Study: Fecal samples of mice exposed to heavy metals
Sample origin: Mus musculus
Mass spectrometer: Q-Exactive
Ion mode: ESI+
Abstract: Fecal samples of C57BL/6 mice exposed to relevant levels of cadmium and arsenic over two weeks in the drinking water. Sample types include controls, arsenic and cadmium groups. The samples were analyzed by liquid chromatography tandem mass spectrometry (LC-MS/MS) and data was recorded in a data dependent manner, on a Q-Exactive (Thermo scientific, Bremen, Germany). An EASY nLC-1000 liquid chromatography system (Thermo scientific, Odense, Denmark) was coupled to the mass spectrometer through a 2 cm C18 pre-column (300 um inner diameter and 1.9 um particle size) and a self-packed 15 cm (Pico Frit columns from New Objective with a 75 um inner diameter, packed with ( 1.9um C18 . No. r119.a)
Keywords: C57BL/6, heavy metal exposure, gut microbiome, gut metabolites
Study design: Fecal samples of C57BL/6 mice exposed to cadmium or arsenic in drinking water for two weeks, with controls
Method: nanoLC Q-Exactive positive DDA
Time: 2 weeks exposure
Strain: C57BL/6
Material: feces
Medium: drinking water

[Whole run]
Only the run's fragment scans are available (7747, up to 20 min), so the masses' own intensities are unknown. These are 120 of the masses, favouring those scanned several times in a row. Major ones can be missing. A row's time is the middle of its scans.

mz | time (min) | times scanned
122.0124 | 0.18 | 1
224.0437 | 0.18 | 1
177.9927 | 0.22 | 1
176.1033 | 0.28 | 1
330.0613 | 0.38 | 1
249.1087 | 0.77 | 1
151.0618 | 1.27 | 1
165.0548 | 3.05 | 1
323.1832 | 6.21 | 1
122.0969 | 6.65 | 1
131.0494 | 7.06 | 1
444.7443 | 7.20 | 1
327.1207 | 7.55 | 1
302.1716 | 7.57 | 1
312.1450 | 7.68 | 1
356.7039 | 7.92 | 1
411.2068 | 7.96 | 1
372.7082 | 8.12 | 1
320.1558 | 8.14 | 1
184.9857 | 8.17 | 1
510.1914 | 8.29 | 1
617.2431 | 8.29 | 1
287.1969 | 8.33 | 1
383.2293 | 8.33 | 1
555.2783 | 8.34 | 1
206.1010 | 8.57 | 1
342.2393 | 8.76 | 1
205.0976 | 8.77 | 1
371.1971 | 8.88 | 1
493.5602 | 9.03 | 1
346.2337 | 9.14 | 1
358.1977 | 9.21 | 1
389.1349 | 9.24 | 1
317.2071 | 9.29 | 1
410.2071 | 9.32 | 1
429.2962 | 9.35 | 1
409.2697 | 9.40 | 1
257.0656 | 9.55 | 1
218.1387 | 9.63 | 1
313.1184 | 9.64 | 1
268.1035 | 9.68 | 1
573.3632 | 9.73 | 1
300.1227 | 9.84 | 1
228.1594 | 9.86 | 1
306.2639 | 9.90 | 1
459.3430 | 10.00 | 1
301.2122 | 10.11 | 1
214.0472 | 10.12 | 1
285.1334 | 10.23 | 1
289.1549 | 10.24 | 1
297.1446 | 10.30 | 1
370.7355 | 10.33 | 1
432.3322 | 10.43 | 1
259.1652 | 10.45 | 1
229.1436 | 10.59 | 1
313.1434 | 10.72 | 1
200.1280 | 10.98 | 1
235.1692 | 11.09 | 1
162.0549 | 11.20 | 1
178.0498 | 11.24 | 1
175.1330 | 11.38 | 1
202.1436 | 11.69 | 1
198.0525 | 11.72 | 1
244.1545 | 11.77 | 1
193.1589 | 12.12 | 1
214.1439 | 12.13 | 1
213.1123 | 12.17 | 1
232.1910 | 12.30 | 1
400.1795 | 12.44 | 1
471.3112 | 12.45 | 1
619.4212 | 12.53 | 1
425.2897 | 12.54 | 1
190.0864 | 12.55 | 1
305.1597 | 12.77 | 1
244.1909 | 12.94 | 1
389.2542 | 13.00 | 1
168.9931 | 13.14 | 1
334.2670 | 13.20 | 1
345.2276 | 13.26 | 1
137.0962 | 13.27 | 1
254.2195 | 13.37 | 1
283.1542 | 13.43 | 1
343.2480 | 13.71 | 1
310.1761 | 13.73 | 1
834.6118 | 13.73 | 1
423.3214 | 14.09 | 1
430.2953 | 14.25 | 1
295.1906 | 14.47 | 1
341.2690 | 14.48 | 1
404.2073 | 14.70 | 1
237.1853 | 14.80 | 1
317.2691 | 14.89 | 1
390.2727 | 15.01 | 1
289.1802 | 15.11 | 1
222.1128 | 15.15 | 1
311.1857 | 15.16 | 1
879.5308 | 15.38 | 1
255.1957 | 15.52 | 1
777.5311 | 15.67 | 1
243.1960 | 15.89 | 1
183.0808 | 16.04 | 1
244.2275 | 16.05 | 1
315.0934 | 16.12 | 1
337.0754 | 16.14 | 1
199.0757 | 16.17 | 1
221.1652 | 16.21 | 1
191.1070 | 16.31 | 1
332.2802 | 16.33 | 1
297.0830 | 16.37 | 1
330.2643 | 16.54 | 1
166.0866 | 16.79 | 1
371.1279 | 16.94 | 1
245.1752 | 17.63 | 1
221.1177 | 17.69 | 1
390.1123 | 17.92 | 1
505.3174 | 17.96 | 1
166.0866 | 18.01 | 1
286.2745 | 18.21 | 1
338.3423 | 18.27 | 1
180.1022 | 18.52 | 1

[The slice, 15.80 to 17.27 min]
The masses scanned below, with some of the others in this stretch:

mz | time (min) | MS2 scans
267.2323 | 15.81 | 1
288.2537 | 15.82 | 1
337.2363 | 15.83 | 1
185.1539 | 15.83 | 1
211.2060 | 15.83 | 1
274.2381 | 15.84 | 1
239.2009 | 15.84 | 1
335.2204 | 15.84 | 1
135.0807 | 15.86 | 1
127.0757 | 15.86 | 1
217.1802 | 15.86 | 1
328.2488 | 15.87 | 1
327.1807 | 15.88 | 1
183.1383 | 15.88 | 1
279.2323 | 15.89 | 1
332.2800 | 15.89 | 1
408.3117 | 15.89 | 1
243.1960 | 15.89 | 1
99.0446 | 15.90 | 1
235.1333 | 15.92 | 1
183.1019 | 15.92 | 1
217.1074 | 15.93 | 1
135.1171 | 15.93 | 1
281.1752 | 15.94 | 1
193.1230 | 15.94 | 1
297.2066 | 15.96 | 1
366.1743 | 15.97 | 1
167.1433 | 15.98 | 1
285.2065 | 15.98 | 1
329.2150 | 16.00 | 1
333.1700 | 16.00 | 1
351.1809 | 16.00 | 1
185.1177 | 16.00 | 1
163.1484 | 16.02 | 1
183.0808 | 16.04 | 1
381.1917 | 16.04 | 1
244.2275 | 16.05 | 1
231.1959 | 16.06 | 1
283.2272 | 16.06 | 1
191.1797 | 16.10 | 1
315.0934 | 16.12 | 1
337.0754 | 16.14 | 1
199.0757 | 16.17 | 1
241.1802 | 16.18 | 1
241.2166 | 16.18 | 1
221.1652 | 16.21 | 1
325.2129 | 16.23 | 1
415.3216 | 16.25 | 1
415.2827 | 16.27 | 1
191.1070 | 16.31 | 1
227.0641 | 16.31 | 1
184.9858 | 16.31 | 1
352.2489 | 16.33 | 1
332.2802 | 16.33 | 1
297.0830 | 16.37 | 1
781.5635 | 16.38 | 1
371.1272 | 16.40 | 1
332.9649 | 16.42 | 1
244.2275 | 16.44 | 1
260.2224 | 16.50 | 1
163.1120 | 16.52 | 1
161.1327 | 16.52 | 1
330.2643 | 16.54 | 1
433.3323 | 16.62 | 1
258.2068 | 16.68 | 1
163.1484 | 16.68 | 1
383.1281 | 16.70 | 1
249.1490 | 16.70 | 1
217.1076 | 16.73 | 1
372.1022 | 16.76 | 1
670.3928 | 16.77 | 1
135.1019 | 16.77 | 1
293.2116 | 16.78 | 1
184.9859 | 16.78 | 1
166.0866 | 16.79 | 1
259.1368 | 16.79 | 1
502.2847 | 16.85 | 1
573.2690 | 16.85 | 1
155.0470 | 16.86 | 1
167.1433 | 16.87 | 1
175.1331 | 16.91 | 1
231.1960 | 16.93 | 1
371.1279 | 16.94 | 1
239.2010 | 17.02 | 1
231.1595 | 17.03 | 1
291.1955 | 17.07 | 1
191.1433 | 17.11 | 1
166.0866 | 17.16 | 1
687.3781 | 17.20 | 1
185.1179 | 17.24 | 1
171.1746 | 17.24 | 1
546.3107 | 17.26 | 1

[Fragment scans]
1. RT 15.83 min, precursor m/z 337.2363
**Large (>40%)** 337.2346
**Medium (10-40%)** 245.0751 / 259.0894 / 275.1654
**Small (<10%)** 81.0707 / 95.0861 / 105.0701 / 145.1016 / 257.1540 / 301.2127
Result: By mass alone: 145.1016 C11H13+, 105.0701 C8H9+, 95.0861 C7H11+, 81.0707 C6H9+. No formula scored well. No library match.

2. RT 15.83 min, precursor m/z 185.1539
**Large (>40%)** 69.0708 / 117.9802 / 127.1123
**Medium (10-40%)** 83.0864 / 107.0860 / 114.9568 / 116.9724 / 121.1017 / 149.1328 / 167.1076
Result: C11H21O2+; most likely C11H20O2 as [M+H]+. No structure assigned.
Annotated peaks: 69.0708: C5H9+; 83.0864: C6H11+; 107.0860: C8H11+; 121.1017: C9H13+; 127.1123: C8H15O+; 149.1328: C11H17+

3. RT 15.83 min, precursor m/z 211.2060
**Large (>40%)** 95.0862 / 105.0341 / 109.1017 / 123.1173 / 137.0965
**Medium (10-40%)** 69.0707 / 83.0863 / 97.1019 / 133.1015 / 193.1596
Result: C14H27O+; most likely C14H26O as [M+H]+. No structure assigned.
Annotated peaks: 69.0707: C5H9+; 83.0863: C6H11+; 95.0862: C7H11+; 97.1019: C7H13+; 109.1017: C8H13+; 123.1173: C9H15+

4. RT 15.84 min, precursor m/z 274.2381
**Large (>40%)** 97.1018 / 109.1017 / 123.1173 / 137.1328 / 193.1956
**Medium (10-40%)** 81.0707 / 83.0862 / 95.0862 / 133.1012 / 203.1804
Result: The ion is C15H32NO3+.
Annotated peaks: 81.0707: C6H9+; 83.0862: C6H11+; 95.0862: C7H11+; 97.1018: C7H13+; 109.1017: C8H13+; 123.1173: C9H15+; 133.1012: C10H13+; 137.1328: C10H17+; 193.1956: C14H25+; 203.1804: C15H23+

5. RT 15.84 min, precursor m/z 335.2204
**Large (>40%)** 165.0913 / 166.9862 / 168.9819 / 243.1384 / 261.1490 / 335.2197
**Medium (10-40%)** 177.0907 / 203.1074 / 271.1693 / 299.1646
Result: No formula scored well. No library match.

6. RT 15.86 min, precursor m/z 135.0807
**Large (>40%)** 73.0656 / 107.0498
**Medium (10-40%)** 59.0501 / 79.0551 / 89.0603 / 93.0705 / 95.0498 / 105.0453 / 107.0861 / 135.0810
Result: The ion is C9H11O+.
Annotated peaks: 59.0501: C3H7O+; 79.0551: C6H7+; 93.0705: C7H9+; 95.0498: C6H7O+; 107.0498: C7H7O+; 107.0861: C8H11+; 135.0810: C9H11O+ (precursor)

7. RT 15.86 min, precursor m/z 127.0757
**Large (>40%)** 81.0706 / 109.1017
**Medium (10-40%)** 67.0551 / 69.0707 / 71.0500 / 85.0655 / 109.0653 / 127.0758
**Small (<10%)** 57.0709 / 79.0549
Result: C7H11O2+; most likely C7H10O2 as [M+H]+. No structure assigned.
Annotated peaks: 57.0709: C4H9+; 67.0551: C5H7+; 69.0707: C5H9+; 71.0500: C4H7O+; 79.0549: C6H7+; 81.0706: C6H9+; 85.0655: C5H9O+; 109.0653: C7H9O+; 127.0758: C7H11O2+ (precursor)

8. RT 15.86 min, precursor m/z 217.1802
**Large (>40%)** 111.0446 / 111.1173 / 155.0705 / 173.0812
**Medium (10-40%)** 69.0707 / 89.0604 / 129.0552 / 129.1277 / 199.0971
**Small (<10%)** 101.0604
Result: C12H25O3+; most likely C12H24O3 as [M+H]+. No structure assigned.

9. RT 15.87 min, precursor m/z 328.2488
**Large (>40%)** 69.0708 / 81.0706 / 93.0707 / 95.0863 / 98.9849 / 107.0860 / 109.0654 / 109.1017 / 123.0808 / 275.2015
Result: C18H34NO4+; most likely C18H30O4 as [M+NH4]+. No structure assigned.
Annotated peaks: 69.0708: C5H9+; 81.0706: C6H9+; 93.0707: C7H9+; 95.0863: C7H11+; 107.0860: C8H11+; 109.0654: C7H9O+; 109.1017: C8H13+; 123.0808: C8H11O+; 275.2015: C18H27O2+

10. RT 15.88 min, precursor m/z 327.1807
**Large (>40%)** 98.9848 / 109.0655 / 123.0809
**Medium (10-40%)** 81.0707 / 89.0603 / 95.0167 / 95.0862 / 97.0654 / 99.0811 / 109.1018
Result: By mass alone: 109.1018 C8H13+, 109.0655 C7H9O+, 99.0811 C6H11O+, 97.0654 C6H9O+, 95.0862 C7H11+, 89.0603 C4H9O2+, 81.0707 C6H9+. No formula scored well. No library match.

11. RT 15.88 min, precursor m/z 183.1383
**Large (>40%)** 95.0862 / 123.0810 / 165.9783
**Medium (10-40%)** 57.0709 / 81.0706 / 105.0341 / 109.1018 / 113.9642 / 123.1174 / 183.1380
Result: C11H19O2+; most likely C11H18O2 as [M+H]+. No structure assigned.
Annotated peaks: 57.0709: C4H9+; 81.0706: C6H9+; 95.0862: C7H11+; 109.1018: C8H13+; 123.0810: C8H11O+; 123.1174: C9H15+; 183.1380: C11H19O2+ (precursor)

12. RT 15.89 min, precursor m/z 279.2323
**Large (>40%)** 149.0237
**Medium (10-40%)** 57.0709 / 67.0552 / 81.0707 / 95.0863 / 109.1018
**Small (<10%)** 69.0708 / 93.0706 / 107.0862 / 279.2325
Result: The ion is C18H31O2+. Much of the strong signal is not assigned to this ion.

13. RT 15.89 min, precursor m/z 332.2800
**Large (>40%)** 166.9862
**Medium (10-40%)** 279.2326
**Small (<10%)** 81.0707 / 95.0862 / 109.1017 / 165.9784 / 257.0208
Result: Ion formula probably C18H38NO4+. This scan alone may not settle the call. Much of the strong signal is not assigned to this ion.

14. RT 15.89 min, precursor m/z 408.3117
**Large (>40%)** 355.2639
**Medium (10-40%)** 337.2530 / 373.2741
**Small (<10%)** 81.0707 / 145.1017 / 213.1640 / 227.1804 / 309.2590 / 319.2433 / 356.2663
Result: [M+NH4]+ of C24H38O4; a weak lead is 7alpha-hydroxy-3-oxo-5beta-cholan-24-oate, CC(CCC(=O)O)C1CCC2C3C(O)CC4CC(=O)CCC4(C)C3CCC12C or something close to it.
Annotated peaks: 81.0707: C6H9+; 145.1017: C11H13+; 213.1640: C16H21+; 309.2590: C23H33+; 319.2433: C24H31+; 337.2530: C24H33O+; 355.2639: C24H35O2+; 373.2741: C24H37O3+

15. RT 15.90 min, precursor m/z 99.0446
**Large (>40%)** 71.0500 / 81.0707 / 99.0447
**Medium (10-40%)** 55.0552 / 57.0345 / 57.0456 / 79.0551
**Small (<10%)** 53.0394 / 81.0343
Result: C5H7O2+; most likely C5H6O2 as [M+H]+. No structure assigned.

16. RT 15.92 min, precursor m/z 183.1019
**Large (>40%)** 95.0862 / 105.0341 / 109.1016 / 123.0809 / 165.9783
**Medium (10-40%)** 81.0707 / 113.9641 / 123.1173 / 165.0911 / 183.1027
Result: C10H15O3+; most likely C10H14O3 as [M+H]+. No structure assigned.
Annotated peaks: 81.0707: C6H9+; 95.0862: C7H11+; 105.0341: C7H5O+; 109.1016: C8H13+; 123.0809: C8H11O+; 165.0911: C10H13O2+; 183.1027: C10H15O3+ (precursor)

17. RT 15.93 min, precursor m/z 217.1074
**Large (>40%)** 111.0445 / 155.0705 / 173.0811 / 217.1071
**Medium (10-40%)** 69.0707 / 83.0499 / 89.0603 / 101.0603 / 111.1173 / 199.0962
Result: [M+H]+ of C10H16O5; best candidate, uncertain: Lactone G (AA-DEG), O=C1CCCCC(=O)OCCOCCO1.
Possible structures for C10H16O5 [M+H]+ (probability): Lactone G (AA-DEG), O=C1CCCCC(=O)OCCOCCO1: 0.60; not listed: 0.40
Annotated peaks: 69.0707: C5H9+; 83.0499: C5H7O+; 89.0603: C4H9O2+; 101.0603: C5H9O2+; 111.0445: C6H7O2+; 111.1173: C8H15+; 155.0705: C8H11O3+; 173.0811: C8H13O4+; 217.1071: C10H17O5+ (precursor)

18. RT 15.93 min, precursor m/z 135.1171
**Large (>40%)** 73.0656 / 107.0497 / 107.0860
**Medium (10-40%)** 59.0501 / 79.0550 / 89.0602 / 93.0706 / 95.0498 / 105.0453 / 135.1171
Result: The ion is C10H15+. Much of the strong signal is not assigned to this ion.

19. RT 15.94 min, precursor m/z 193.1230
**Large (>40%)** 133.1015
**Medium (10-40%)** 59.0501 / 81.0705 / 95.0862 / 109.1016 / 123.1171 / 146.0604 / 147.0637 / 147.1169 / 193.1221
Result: C12H17O2+; most likely C12H16O2 as [M+H]+. No structure assigned.
Annotated peaks: 59.0501: C3H7O+; 81.0705: C6H9+; 95.0862: C7H11+; 109.1016: C8H13+; 123.1171: C9H15+; 133.1015: C10H13+; 147.1169: C11H15+; 193.1221: C12H17O2+ (precursor)

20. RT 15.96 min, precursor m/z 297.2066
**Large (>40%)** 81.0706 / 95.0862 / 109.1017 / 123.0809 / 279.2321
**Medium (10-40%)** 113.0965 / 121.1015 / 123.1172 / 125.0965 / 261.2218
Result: Ion formula probably C17H29O4+.
Annotated peaks: 81.0706: C6H9+; 95.0862: C7H11+; 109.1017: C8H13+; 113.0965: C7H13O+; 121.1015: C9H13+; 123.0809: C8H11O+; 123.1172: C9H15+; 125.0965: C8H13O+

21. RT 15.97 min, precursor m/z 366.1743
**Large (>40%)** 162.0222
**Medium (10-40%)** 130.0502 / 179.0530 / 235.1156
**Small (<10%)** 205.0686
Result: Tentative formulas, best first: C19H28NO4S+ 0.88. The first would be C19H27NO4S as [M+H]+. Under C19H28NO4S+: fragment formulas: 235.1156 C14H19OS+, 205.0686 C12H13OS+, 179.0530 C10H11OS+, 162.0222 C5H8NO3S+, 130.0502 C5H8NO3+. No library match.

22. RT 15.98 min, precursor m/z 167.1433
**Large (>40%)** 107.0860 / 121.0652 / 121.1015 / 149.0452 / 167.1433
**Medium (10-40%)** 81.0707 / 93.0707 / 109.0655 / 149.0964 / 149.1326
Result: The ion is C11H19O+.
Annotated peaks: 81.0707: C6H9+; 93.0707: C7H9+; 107.0860: C8H11+; 109.0655: C7H9O+; 121.1015: C9H13+; 149.1326: C11H17+; 167.1433: C11H19O+ (precursor)

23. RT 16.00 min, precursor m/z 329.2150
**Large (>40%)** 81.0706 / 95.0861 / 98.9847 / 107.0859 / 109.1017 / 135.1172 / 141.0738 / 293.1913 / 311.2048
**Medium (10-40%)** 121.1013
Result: Ion formula probably C18H33O3S+. This scan alone may not settle the call.
Annotated peaks: 81.0706: C6H9+; 95.0861: C7H11+; 107.0859: C8H11+; 109.1017: C8H13+; 121.1013: C9H13+; 135.1172: C10H15+; 141.0738: C8H13S+; 311.2048: C18H31O2S+

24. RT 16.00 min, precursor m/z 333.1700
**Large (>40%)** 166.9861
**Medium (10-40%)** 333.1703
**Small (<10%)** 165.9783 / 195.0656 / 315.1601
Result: The ion is C19H25O5+. This scan alone may not settle the call. Much of the strong signal is not assigned to this ion.

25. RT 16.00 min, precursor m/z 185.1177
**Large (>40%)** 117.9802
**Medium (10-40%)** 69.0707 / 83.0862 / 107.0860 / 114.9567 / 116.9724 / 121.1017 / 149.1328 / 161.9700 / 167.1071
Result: C10H17O3+; most likely C10H16O3 as [M+H]+. No structure assigned.
Annotated peaks: 69.0707: C5H9+; 83.0862: C6H11+; 107.0860: C8H11+; 121.1017: C9H13+; 167.1071: C10H15O2+

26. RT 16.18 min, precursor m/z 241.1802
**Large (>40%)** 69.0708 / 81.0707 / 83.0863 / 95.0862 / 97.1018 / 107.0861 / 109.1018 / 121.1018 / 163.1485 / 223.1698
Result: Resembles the [M+H]+ spectrum of FA 18:2;O (m/z 297.2424); the precursor differs by -C4H8. Likely C14H24O3, observed as [M+H]+. Suggests C4H8 fewer (shorter chain). The formula is firmer than the structure.
Annotated peaks: 69.0708: C5H9+; 81.0707: C6H9+; 83.0863: C6H11+; 95.0862: C7H11+; 97.1018: C7H13+; 107.0861: C8H11+; 109.1018: C8H13+; 121.1018: C9H13+; 163.1485: C12H19+; 223.1698: C14H23O2+

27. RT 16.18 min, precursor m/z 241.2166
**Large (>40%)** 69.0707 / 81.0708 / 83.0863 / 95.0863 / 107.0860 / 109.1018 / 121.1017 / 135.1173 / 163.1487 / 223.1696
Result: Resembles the [M+H]+ spectrum of FA 18:1 (m/z 283.2632); the precursor differs by -C3H6. Formula C15H28O2, [M+H]+. Likely change: C3H6 fewer (shorter chain). The link is tentative.
Annotated peaks: 69.0707: C5H9+; 81.0708: C6H9+; 83.0863: C6H11+; 95.0863: C7H11+; 107.0860: C8H11+; 109.1018: C8H13+; 121.1017: C9H13+; 163.1487: C12H19+

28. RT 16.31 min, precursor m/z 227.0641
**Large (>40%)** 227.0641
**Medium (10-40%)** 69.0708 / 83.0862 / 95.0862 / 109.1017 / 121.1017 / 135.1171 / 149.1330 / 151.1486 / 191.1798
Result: No formula scored well. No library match.

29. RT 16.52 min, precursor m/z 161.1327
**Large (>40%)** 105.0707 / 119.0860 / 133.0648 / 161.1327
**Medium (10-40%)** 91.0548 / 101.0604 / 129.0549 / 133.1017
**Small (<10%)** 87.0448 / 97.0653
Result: The ion is C12H17+.
Possible structures for C12H18O [M+H-H2O]+ (probability): Propofol, CC(C)c1cccc(C(C)C)c1O: 0.18; p-Hydroxydiisopropylbenzene, CC(C)c1ccc(C(C)(C)O)cc1: 0.04; not listed: 0.78
Annotated peaks: 91.0548: C7H7+; 105.0707: C8H9+; 119.0860: C9H11+; 133.1017: C10H13+; 161.1327: C12H17+ (precursor)

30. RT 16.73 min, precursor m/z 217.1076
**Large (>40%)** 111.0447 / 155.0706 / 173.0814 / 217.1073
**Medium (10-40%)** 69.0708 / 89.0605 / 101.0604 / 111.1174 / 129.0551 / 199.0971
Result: [M+H]+ of C10H16O5; best candidate, uncertain: Lactone G (AA-DEG), O=C1CCCCC(=O)OCCOCCO1.
Possible structures (probability): Lactone G (AA-DEG), O=C1CCCCC(=O)OCCOCCO1 as [M+H]+: 0.66; bis(2-hydroxyethyl) hexanedioate, O=C(CCCCC(=O)OCCO)OCCO as [M+H-H2O]+: 0.07; 6-[2-(2-hydroxyethoxy)ethoxy]-6-oxohexanoic acid, O=C(O)CCCCC(=O)OCCOCCO as [M+H-H2O]+: 0.06; not listed: 0.21
Annotated peaks: 69.0708: C5H9+; 89.0605: C4H9O2+; 101.0604: C5H9O2+; 111.0447: C6H7O2+; 111.1174: C8H15+; 129.0551: C6H9O3+; 155.0706: C8H11O3+; 173.0814: C8H13O4+; 199.0971: C10H15O4+; 217.1073: C10H17O5+ (precursor)

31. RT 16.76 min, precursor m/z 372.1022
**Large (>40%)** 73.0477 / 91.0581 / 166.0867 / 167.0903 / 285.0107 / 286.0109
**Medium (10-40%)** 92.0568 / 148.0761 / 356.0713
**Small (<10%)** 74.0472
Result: Reads as metal adduct ion. This scan alone may not settle the call.

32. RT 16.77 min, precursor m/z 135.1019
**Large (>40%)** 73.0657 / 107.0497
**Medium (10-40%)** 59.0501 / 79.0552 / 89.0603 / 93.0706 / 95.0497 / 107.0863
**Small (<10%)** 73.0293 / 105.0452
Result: [M+H]+ of C6H14O3, probably 2-(2-Ethoxyethoxy)ethanol, CCOCCOCCO.

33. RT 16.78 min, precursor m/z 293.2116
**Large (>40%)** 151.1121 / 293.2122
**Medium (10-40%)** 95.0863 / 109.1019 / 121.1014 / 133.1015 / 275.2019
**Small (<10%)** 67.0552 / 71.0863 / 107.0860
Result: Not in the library, but it fragments like FA 18:3 offset by +13.9793 = +O -H2. Formula C18H28O3, [M+H]+. The formula is firmer than the structure.
Annotated peaks: 67.0552: C5H7+; 71.0863: C5H11+; 95.0863: C7H11+; 107.0860: C8H11+; 109.1019: C8H13+; 121.1014: C9H13+; 133.1015: C10H13+; 151.1121: C10H15O+; 275.2019: C18H27O2+; 293.2122: C18H29O3+ (precursor)

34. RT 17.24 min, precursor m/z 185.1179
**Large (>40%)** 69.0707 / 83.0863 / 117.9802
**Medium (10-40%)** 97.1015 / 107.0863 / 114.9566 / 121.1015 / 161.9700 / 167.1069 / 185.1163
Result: C10H17O3+; most likely C10H16O3 as [M+H]+. No structure assigned.
Annotated peaks: 69.0707: C5H9+; 83.0863: C6H11+; 97.1015: C7H13+; 107.0863: C8H11+; 121.1015: C9H13+; 167.1069: C10H15O2+; 185.1163: C10H17O3+ (precursor)

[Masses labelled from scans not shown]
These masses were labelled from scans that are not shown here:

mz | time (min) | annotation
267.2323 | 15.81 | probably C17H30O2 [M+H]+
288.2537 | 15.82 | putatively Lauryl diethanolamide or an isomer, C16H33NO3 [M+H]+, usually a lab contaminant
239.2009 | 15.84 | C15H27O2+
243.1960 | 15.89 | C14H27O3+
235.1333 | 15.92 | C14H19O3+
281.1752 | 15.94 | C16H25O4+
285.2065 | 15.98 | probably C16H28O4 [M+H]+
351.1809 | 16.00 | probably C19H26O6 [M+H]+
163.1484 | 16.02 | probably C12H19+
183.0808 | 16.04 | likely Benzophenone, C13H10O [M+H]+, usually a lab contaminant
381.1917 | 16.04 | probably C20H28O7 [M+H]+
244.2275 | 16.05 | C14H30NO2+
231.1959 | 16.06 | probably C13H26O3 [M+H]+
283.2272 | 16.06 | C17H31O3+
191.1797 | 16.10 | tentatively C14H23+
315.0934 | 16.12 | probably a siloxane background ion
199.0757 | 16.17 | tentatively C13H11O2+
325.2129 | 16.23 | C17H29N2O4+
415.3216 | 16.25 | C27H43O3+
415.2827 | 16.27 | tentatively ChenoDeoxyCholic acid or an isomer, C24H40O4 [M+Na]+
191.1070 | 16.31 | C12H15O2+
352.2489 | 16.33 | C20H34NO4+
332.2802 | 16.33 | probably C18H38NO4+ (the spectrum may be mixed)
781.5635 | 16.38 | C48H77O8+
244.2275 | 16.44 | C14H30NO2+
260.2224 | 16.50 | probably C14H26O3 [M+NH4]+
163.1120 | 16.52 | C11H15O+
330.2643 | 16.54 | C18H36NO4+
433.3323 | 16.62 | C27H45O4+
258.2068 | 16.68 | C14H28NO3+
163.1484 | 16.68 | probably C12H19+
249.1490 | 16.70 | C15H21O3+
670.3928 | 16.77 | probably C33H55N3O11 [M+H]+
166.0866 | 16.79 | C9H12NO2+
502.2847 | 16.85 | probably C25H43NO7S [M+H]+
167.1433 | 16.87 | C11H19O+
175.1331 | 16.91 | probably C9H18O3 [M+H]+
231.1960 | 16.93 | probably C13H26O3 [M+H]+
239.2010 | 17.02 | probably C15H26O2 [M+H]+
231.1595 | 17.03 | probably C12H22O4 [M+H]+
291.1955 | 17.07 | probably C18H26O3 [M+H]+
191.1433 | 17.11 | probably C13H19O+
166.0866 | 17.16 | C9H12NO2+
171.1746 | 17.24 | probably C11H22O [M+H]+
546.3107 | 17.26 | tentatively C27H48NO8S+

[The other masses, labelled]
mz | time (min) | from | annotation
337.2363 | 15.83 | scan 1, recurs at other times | unknown (perhaps background, or a peak's tail)
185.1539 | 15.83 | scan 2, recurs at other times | probably C11H20O2 [M+H]+ (perhaps background, or a peak's tail)
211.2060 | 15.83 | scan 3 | probably C14H26O [M+H]+
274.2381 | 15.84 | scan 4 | C15H32NO3+
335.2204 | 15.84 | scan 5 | unknown
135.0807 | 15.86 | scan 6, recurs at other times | C9H11O+ (perhaps background, or a peak's tail)
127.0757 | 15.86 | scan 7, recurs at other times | probably C7H10O2 [M+H]+ (perhaps background, or a peak's tail)
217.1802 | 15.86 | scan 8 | probably C12H24O3 [M+H]+
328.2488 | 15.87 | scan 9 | probably C18H30O4 [M+NH4]+
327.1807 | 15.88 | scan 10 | unknown
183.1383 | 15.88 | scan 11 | probably C11H18O2 [M+H]+
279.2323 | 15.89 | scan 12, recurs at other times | probably C18H31O2+ (the spectrum may be mixed) (perhaps background, or a peak's tail)
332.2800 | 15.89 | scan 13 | tentatively C18H38NO4+ (the spectrum may be mixed)
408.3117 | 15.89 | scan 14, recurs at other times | tentatively 7alpha-hydroxy-3-oxo-5beta-cholan-24-oate or an isomer, C24H38O4 [M+NH4]+ (perhaps background, or a peak's tail)
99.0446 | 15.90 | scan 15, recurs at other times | probably C5H6O2 [M+H]+ (perhaps background, or a peak's tail)
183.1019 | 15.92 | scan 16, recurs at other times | probably C10H14O3 [M+H]+ (perhaps background, or a peak's tail)
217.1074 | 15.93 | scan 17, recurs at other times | tentatively Lactone G (AA-DEG), C10H16O5 [M+H]+, usually a lab contaminant (perhaps background, or a peak's tail)
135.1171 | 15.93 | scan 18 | probably C10H15+ (the spectrum may be mixed)
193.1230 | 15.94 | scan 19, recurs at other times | probably C12H16O2 [M+H]+ (perhaps background, or a peak's tail)
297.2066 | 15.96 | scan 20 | tentatively C17H29O4+
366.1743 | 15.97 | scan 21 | unknown
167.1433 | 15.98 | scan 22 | C11H19O+
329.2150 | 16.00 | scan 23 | tentatively C18H33O3S+
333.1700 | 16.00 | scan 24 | probably C19H25O5+ (the spectrum may be mixed)
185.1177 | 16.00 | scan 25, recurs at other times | probably C10H16O3 [M+H]+ (perhaps background, or a peak's tail)
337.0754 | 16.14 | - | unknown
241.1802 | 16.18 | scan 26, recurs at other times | probably C14H24O3 [M+H]+ (perhaps background, or a peak's tail)
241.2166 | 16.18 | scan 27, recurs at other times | probably C15H28O2 [M+H]+ (perhaps background, or a peak's tail)
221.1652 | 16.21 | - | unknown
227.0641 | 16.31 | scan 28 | unknown
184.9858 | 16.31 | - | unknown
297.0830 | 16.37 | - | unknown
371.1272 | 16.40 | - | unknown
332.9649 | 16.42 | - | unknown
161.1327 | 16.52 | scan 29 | C12H17+
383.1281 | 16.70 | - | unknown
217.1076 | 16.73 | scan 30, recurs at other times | tentatively Lactone G (AA-DEG), C10H16O5 [M+H]+, usually a lab contaminant (perhaps background, or a peak's tail)
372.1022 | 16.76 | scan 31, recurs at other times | probably a metal adduct ion (perhaps background, or a peak's tail)
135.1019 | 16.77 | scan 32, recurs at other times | likely 2-(2-Ethoxyethoxy)ethanol, C6H14O3 [M+H]+, usually a lab contaminant (perhaps background, or a peak's tail)
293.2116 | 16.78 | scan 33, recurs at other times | probably C18H28O3 [M+H]+ (perhaps background, or a peak's tail)
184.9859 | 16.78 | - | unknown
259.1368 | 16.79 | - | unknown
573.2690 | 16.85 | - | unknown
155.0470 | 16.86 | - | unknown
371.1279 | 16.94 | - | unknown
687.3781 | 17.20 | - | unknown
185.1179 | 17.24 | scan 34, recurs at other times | probably C10H16O3 [M+H]+ (perhaps background, or a peak's tail)